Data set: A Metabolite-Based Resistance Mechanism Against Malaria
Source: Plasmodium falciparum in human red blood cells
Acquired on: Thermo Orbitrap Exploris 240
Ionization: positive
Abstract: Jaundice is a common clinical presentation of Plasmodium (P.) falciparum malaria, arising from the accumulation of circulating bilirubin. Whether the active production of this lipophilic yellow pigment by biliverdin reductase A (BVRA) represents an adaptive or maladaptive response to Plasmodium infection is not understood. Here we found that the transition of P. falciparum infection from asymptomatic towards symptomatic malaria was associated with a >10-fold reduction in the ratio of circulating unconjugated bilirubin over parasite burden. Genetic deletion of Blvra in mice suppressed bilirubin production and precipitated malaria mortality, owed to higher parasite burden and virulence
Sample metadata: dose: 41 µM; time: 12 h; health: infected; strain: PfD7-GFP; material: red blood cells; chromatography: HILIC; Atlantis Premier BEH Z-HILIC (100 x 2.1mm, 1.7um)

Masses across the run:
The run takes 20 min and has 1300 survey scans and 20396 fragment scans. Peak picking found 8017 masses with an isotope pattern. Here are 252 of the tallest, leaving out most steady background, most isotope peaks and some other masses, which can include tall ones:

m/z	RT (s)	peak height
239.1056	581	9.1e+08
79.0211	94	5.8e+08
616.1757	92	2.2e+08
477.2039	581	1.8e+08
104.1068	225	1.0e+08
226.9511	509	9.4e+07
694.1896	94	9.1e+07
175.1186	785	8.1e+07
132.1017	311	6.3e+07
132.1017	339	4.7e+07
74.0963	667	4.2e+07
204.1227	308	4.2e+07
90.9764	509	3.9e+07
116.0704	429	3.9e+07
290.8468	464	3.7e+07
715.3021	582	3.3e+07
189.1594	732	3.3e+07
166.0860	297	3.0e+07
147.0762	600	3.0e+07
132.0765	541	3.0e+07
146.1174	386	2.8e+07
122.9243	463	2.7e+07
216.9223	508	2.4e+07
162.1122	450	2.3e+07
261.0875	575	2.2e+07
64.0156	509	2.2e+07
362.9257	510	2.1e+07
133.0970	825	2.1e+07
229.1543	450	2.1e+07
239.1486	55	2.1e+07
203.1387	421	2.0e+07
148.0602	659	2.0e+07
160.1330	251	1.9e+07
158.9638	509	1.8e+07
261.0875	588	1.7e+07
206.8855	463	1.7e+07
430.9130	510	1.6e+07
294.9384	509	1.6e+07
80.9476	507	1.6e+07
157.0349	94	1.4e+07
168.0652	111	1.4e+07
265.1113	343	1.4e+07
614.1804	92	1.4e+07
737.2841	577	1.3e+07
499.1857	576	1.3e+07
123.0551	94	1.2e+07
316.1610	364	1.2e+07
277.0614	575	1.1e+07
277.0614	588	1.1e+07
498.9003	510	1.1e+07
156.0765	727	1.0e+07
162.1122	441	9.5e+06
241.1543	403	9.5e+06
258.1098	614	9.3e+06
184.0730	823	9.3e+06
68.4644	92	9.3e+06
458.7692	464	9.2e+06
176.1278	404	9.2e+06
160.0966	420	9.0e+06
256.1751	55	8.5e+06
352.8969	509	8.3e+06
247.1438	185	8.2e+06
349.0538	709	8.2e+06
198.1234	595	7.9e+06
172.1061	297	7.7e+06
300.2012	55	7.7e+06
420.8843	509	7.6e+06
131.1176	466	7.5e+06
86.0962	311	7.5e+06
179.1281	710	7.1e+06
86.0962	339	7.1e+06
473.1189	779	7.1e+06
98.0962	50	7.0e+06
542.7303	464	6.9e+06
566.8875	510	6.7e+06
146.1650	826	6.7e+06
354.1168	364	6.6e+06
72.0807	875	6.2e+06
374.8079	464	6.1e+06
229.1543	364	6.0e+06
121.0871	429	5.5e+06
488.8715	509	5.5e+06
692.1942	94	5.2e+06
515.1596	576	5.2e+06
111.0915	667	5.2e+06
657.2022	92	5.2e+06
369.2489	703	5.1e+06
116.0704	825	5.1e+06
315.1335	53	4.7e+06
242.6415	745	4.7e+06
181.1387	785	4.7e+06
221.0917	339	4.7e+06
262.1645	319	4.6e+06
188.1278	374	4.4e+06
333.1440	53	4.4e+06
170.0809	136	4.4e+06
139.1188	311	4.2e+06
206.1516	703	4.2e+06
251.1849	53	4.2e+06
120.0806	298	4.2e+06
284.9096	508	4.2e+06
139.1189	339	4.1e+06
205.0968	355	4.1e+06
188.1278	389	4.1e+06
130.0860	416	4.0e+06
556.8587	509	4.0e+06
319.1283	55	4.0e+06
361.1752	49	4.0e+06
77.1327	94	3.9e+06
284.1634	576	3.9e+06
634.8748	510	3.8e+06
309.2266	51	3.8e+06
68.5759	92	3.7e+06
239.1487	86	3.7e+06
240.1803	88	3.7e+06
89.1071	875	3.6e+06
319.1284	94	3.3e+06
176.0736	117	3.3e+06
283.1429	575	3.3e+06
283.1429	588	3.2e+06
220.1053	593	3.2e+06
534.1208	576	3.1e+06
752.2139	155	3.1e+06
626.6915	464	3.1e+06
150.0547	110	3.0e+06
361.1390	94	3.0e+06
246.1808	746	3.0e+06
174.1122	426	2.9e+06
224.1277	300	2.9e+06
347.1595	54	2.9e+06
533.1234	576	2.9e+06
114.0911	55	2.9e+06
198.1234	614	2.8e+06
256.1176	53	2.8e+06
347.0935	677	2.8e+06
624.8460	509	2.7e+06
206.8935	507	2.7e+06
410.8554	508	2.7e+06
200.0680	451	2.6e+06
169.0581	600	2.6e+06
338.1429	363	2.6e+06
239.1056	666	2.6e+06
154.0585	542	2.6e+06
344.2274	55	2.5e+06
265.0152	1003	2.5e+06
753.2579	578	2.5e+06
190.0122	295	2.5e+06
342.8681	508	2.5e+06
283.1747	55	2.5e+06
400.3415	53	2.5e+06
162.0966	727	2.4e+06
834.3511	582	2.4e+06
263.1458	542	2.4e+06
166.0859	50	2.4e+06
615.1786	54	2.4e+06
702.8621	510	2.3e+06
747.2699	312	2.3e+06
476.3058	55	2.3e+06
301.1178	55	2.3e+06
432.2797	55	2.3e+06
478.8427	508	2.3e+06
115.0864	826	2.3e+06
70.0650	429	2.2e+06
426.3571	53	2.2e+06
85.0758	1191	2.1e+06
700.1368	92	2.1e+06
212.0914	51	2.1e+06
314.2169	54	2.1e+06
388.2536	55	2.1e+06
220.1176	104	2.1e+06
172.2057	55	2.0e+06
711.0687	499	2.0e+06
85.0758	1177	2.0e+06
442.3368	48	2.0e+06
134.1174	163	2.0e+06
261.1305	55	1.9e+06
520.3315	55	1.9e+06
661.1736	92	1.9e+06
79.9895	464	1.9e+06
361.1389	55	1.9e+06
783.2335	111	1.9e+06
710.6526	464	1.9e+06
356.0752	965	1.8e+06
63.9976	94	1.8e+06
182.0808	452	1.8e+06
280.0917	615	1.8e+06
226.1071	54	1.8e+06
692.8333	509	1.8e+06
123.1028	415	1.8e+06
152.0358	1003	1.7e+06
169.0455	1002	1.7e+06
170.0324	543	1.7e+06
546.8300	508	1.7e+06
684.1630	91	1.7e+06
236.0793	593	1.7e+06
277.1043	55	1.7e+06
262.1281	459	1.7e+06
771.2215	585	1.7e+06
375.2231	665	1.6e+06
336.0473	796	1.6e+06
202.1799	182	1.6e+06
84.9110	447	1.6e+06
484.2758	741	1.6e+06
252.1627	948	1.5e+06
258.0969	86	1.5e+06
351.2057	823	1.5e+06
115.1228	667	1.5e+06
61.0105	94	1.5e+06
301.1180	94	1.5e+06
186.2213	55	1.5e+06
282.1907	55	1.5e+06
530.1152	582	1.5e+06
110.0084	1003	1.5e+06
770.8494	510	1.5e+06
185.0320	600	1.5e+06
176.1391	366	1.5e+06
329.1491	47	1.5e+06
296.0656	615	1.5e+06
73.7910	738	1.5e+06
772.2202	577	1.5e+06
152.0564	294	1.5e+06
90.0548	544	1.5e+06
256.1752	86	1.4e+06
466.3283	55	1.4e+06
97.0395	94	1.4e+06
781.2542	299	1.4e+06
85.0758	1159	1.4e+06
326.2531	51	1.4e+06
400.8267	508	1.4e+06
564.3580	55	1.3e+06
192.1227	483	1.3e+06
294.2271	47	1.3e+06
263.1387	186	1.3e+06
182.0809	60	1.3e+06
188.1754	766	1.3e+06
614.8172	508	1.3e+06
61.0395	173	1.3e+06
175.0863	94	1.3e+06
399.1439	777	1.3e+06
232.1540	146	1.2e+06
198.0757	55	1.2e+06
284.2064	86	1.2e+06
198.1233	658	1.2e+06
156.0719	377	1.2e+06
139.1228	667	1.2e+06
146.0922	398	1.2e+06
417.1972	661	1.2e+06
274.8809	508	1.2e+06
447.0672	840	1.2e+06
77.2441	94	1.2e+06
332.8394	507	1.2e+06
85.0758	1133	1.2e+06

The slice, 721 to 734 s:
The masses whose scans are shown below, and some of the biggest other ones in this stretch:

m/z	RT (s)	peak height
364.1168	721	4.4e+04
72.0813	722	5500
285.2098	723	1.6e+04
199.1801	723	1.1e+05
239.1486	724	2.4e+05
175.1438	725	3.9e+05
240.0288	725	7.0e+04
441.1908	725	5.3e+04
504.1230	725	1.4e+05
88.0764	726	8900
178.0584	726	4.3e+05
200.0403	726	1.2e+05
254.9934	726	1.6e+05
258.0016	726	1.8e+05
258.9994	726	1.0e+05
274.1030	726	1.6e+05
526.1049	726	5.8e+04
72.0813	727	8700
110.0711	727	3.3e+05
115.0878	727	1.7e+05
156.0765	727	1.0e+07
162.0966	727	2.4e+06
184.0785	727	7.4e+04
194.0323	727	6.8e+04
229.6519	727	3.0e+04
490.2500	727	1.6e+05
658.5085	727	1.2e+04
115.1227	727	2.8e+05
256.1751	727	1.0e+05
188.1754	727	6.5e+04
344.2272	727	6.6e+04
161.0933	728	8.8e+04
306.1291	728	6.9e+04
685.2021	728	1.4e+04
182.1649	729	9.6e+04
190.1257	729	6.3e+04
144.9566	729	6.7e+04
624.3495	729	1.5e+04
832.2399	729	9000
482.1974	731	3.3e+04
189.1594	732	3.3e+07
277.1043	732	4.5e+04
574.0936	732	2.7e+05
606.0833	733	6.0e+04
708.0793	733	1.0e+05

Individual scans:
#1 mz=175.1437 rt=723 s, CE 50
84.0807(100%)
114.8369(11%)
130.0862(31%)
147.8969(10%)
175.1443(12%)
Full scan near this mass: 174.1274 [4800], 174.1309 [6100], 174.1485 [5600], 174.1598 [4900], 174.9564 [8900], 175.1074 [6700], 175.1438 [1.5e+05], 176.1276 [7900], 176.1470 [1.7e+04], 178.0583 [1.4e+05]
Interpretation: Ion formula C8H19N2O2+; adduct and structure open. Confidence 0.99. Class: Carboxylic acids and derivatives.
Peak assignments:
  84.0807 C5H10N+ (C3H9NO2 lost)
  130.0862 C6H12NO2+ (C2H7N lost)
  175.1443 precursor

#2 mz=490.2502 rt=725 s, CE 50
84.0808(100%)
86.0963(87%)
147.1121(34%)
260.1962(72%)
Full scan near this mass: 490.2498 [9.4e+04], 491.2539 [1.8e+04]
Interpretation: Ion formula C20H36N5O9+; adduct and structure open. Confidence 0.96. Class: Polypeptides.
Peak assignments:
  84.0808 C5H10N+
  86.0963 C5H12N+
  147.1121 C6H15N2O2+
  260.1962 C12H26N3O3+

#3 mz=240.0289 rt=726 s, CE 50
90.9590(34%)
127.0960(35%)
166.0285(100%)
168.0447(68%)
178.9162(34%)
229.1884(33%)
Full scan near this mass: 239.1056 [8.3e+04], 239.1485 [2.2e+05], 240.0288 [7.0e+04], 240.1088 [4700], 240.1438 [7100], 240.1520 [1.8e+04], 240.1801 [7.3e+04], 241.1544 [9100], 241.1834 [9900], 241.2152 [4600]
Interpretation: Tentatively O=c1nc2ccc3c(O)oc(=O)c4ccc1c2c34 (C13H5NO4, [M+H]+). Confidence 0.52. The spectrum may be mixed.
Possible structures for C13H5NO4 [M+H]+ (probability):
  O=c1nc2ccc3c(O)oc(=O)c4ccc1c2c34 (0.52)
  something else (0.48)
Peak assignments:
  168.0447 C11H6NO+ (C2O3 lost)

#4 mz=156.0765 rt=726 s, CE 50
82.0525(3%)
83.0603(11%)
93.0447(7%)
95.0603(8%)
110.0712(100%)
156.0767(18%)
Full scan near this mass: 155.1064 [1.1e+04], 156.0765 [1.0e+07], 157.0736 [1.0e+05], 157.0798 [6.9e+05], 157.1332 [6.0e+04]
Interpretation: Putatively histidine (C6H9N3O2, [M+H]+): NC(Cc1cnc[nH]1)C(=O)O. (Organic acids and derivatives > Carboxylic acids and derivatives).
Peak assignments:
  83.0603 C4H7N2+ (piece *Cc1cnc[nH]1)
  93.0447 C5H5N2+ (CH5NO2 lost)
  95.0603 C5H7N2+ (CH3NO2 lost)
  110.0712 C5H8N3+ histidine immonium
  156.0767 precursor

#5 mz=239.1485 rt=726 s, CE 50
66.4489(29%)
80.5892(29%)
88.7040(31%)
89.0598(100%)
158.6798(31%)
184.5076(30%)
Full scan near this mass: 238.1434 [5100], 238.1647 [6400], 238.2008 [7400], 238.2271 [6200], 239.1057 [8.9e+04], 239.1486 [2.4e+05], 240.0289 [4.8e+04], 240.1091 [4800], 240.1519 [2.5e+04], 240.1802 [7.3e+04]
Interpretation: Ion formula C10H23O6+; adduct and structure open. A better scan would help confirm this.

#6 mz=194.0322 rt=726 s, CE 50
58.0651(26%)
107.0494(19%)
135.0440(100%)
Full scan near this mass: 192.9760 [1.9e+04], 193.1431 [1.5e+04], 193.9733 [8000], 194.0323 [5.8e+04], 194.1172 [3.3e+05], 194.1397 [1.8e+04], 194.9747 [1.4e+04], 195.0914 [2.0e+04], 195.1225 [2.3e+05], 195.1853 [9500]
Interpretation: Comes out with scan 4, and together they fit one molecule, C6H9N3O2, as [M+H]+ there and [M+K]+ here. That would make the ion C6H9KN3O2+.

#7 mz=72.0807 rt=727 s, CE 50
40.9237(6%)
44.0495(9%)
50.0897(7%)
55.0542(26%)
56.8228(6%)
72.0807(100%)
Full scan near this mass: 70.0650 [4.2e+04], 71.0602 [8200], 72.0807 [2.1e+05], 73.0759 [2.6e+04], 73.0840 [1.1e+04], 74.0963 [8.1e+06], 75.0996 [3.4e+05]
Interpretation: Ion C4H10N+, likely [M+H]+ of C4H9N; structure open. Confidence 0.84.
Possible structures for C4H9N [M+H]+ (probability):
  Pyrrolidine, C1CCNC1 (0.18)
  but-1-en-2-amine, C=C(N)CC (0.03)
  N-methylprop-1-en-2-amine, C=C(C)NC (0.03)
  something else (0.76)
Peak assignments:
  44.0495 C2H6N+ (C2H4 lost)
  55.0542 C4H7+ (NH3 lost)
  72.0807 precursor

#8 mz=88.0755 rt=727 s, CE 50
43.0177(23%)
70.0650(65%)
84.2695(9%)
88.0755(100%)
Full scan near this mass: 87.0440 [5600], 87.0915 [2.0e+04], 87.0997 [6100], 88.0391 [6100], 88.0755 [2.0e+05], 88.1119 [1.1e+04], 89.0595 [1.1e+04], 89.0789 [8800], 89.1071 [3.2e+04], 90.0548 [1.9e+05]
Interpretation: Ion C4H10NO+, likely [M+H]+ of C4H9NO; structure open. Confidence 0.88.
Possible structures for C4H9NO [M+H]+ (probability):
  Dimethylacetamide, CC(=O)N(C)C (0.12)
  3-aminobutan-2-one, CC(=O)C(C)N (0.07)
  pyrrolidin-3-ol, OC1CCNC1 (0.04)
  2-(1-Aziridinyl)ethanol, OCCN1CC1 (0.03)
  something else (0.74)
Peak assignments:
  43.0177 C2H3O+ (C2H7N lost)
  70.0650 C4H8N+ (H2O lost)
  88.0755 precursor

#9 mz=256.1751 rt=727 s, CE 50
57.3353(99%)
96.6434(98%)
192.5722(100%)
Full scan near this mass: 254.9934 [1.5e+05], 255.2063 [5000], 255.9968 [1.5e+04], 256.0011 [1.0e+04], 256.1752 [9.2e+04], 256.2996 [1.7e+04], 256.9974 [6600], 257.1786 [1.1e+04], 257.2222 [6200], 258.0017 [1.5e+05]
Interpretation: Ion formula C10H26NO6+; adduct and structure open. This ion alone may not settle the call. Much of the strong signal is not assigned to this ion.

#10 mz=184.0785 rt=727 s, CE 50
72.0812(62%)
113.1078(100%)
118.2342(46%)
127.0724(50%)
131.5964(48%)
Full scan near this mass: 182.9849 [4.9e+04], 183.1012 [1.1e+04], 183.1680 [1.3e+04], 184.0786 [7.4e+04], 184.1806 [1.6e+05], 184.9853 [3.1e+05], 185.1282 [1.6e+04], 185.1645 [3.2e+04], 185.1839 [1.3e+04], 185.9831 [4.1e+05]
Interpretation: Ion formula probably C9H14NOS+. A better scan would help confirm this. Much of the strong signal is not assigned to this ion. The spectrum may be mixed.

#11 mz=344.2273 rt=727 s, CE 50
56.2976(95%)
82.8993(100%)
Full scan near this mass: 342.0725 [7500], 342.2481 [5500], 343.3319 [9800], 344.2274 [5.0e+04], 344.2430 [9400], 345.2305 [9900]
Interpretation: Ion formula probably C14H34NO8+. A better scan would help confirm this. Much of the strong signal is not assigned to this ion.

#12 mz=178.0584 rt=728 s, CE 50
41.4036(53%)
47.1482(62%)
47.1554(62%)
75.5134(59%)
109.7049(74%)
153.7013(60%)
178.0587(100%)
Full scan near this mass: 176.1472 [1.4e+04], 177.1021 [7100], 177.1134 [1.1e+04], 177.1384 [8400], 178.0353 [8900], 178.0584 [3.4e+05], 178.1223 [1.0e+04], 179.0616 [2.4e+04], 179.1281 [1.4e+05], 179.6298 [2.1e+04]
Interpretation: Appears at about the same time as scan 4, and the two masses fit one molecule, C6H9N3O2, as [M+H]+ there and [M+Na]+ here. That would make the ion C6H9N3NaO2+.

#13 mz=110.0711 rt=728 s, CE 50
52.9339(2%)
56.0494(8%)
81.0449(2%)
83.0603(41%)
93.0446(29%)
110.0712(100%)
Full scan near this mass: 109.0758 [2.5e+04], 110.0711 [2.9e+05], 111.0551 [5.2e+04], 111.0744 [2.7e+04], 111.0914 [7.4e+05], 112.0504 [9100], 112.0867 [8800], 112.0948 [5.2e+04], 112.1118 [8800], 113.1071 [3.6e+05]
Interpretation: Appears at about the same time as scan 4, which has this ion among its fragments, so it may be a piece broken off in the ion source. Without that clue: Ion formula C5H8N3+; adduct and structure open. Possibly formed in the source. Confidence 1.00.
Peak assignments:
  56.0494 C3H6N+ (C2H2N2 lost)
  81.0449 C4H5N2+ (CH3N lost)
  83.0603 C4H7N2+ (HCN lost)
  93.0446 C5H5N2+ (NH3 lost)
  110.0712 precursor

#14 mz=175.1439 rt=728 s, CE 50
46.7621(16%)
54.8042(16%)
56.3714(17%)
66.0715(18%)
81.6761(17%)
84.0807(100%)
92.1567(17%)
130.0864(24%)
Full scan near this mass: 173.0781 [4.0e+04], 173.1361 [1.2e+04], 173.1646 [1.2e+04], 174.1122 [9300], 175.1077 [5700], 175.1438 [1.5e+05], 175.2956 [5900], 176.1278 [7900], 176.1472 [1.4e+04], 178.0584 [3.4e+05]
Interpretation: Ion C8H19N2O2+, likely [M+H]+ of C8H18N2O2; structure open. Confidence 0.73.
Possible structures for C8H18N2O2 [M+H]+ (probability):
  N6,N6-Dimethyllysine, CN(C)CCCCC(N)C(=O)O (0.10)
  something else (0.90)
Peak assignments:
  84.0807 C5H10N+ (C3H9NO2 lost)
  130.0864 C6H12NO2+ (C2H7N lost)

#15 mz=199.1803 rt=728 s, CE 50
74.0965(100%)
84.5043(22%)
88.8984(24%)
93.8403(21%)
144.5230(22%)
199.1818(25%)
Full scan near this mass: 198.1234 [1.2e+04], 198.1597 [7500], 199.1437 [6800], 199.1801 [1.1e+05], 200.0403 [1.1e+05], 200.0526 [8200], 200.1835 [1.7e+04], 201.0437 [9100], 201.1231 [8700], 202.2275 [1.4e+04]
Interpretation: Ion C11H23N2O+, likely [M+H]+ of C11H22N2O; structure open. A better scan would help confirm this. Confidence 0.84.
Possible structures for C11H22N2O [M+H]+ (probability):
  3-cyclohexyl-1,1-diethylurea, CCN(CC)C(=O)NC1CCCCC1 (0.34)
  something else (0.66)
Peak assignments:
  74.0965 C4H12N+
  199.1818 precursor

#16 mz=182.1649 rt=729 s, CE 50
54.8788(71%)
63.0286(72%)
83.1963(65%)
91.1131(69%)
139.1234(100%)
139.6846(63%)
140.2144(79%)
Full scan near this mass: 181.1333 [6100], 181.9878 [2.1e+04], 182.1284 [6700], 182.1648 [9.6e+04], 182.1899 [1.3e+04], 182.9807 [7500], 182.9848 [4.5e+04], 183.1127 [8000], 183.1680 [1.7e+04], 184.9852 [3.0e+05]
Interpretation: Ion formula probably C10H20N3+. Much of the strong signal is not assigned to this ion.

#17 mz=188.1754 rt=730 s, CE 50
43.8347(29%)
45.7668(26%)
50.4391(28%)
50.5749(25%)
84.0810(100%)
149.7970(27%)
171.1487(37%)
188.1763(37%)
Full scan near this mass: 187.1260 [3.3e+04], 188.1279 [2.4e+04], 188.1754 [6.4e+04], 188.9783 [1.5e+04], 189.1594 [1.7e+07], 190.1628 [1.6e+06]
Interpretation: Ion C9H22N3O+, likely [M+H]+ of C9H21N3O; structure open. Confidence 0.83.
Possible structures for C9H21N3O [M+H]+ (probability):
  N8-Acetylspermidine, CC(=O)NCCCCNCCCN (0.11)
  something else (0.89)
Peak assignments:
  84.0810 C5H10N+
  171.1487 C9H19N2O+ (NH3 lost)
  188.1763 precursor

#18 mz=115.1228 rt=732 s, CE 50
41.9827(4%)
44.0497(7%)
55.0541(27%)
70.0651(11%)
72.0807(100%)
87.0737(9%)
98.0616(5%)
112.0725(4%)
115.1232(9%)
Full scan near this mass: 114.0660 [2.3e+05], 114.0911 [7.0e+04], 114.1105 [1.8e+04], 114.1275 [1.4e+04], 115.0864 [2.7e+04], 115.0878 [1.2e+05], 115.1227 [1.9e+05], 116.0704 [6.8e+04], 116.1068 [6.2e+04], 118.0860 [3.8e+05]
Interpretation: Ion C6H15N2+, likely [M+H]+ of C6H14N2; structure open. Confidence 0.73.
Possible structures for C6H14N2 [M+H]+ (probability):
  2,4,5-trimethylimidazolidine, CC1NC(C)C(C)N1 (0.05)
  2-methyl-1,3-diazepane, CC1NCCCCN1 (0.04)
  N'-ethenylbutane-1,4-diamine, C=CNCCCCN (0.04)
  2-(aziridin-1-yl)-2-methylpropan-1-amine, CC(C)(CN)N1CC1 (0.03)
  something else (0.84)
Peak assignments:
  44.0497 C2H6N+ (C4H9N lost)
  55.0541 C4H7+ (C2H8N2 lost)
  70.0651 C4H8N+ (C2H7N lost)
  72.0807 C4H10N+ (C2H5N lost)
  115.1232 precursor

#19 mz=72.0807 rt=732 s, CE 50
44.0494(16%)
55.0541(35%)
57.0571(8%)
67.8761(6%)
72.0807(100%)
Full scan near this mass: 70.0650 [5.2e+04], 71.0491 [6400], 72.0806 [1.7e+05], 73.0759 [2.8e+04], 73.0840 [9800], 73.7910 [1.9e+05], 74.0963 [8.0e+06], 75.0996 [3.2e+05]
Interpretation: Ion C4H10N+, likely [M+H]+ of C4H9N; structure open. Confidence 0.90.
Possible structures (probability):
  Pyrrolidine, C1CCNC1 as [M+H]+ (0.21)
  1-amino-2-methylpropan-2-ol, CC(C)(O)CN as [M+H-H2O]+ (0.05)
  something else (0.74)
Peak assignments:
  44.0494 C2H6N+ (C2H4 lost)
  55.0541 C4H7+ (NH3 lost)
  72.0807 precursor

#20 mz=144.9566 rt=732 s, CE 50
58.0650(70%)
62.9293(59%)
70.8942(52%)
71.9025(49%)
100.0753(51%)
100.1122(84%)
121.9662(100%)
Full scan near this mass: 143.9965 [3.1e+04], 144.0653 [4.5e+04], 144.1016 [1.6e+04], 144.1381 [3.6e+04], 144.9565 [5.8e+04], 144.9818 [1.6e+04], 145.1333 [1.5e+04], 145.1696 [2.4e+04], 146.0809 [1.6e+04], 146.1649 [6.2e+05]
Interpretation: Likely inorganic or metal-containing ion. Confidence 0.80. The spectrum may be mixed.

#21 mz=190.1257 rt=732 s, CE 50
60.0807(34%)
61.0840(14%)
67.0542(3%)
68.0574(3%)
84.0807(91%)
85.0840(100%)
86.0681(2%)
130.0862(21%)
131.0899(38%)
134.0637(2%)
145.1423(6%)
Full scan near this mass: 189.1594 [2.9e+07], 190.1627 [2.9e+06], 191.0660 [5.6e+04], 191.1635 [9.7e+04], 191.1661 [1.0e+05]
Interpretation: Ion formula probably C9H20NOS+. The spectrum may be mixed.

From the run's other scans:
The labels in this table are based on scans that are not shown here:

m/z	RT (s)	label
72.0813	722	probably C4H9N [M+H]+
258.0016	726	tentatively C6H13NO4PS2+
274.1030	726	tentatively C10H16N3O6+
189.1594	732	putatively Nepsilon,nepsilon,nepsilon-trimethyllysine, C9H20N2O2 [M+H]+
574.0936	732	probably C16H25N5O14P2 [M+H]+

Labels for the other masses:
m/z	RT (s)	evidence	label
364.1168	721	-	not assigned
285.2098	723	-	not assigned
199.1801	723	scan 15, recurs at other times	probably C11H22N2O [M+H]+ (perhaps background, or a peak's tail)
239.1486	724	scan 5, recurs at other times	probably C10H23O6+ (perhaps background, or a peak's tail)
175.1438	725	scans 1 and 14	probably C8H18N2O2 [M+H]+
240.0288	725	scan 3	tentatively O=c1nc2ccc3c(O)oc(=O)c4ccc1c2c34, C13H5NO4 [M+H]+ (the spectrum may be mixed)
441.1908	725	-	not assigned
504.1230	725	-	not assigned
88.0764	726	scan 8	probably C4H9NO [M+H]+
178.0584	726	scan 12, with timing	probably [M+Na]+ of the molecule that gives 156.0765 (putatively histidine)
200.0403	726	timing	probably [M+2Na-H]+ of the molecule that gives 156.0765 (putatively histidine)
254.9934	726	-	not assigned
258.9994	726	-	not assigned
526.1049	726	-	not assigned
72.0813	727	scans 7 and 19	probably C4H9N [M+H]+
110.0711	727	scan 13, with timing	C5H8N3+, probably an in-source fragment of the molecule that gives 156.0765 (putatively histidine)
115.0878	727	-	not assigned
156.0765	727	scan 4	putatively histidine, C6H9N3O2 [M+H]+
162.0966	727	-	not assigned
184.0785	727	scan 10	tentatively C9H14NOS+ (the spectrum may be mixed)
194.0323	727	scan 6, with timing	probably [M+K]+ of the molecule that gives 156.0765 (putatively histidine)
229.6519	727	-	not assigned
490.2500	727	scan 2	C20H36N5O9+
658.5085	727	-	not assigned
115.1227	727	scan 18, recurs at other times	probably C6H14N2 [M+H]+ (perhaps background, or a peak's tail)
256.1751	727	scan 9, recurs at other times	probably C10H26NO6+ (the spectrum may be mixed) (perhaps background, or a peak's tail)
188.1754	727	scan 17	probably C9H21N3O [M+H]+
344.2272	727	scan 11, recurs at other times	tentatively C14H34NO8+ (the spectrum may be mixed) (perhaps background, or a peak's tail)
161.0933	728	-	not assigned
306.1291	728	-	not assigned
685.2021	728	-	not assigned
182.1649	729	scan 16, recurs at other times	tentatively C10H20N3+ (the spectrum may be mixed) (perhaps background, or a peak's tail)
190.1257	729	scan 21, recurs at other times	tentatively C9H20NOS+ (the spectrum may be mixed) (perhaps background, or a peak's tail)
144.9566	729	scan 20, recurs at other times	probably an inorganic or metal-containing ion (perhaps background, or a peak's tail)
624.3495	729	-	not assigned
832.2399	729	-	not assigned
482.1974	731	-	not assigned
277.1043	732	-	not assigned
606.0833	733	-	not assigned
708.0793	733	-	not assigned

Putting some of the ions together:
- At 727 s, 5 masses probably come from one molecule, putatively histidine (C6H9N3O2): 156.0765 [M+H]+, 178.0584 [M+Na]+, 194.0323 [M+K]+, 200.0403 [M+2Na-H]+ and 110.0711 fragment.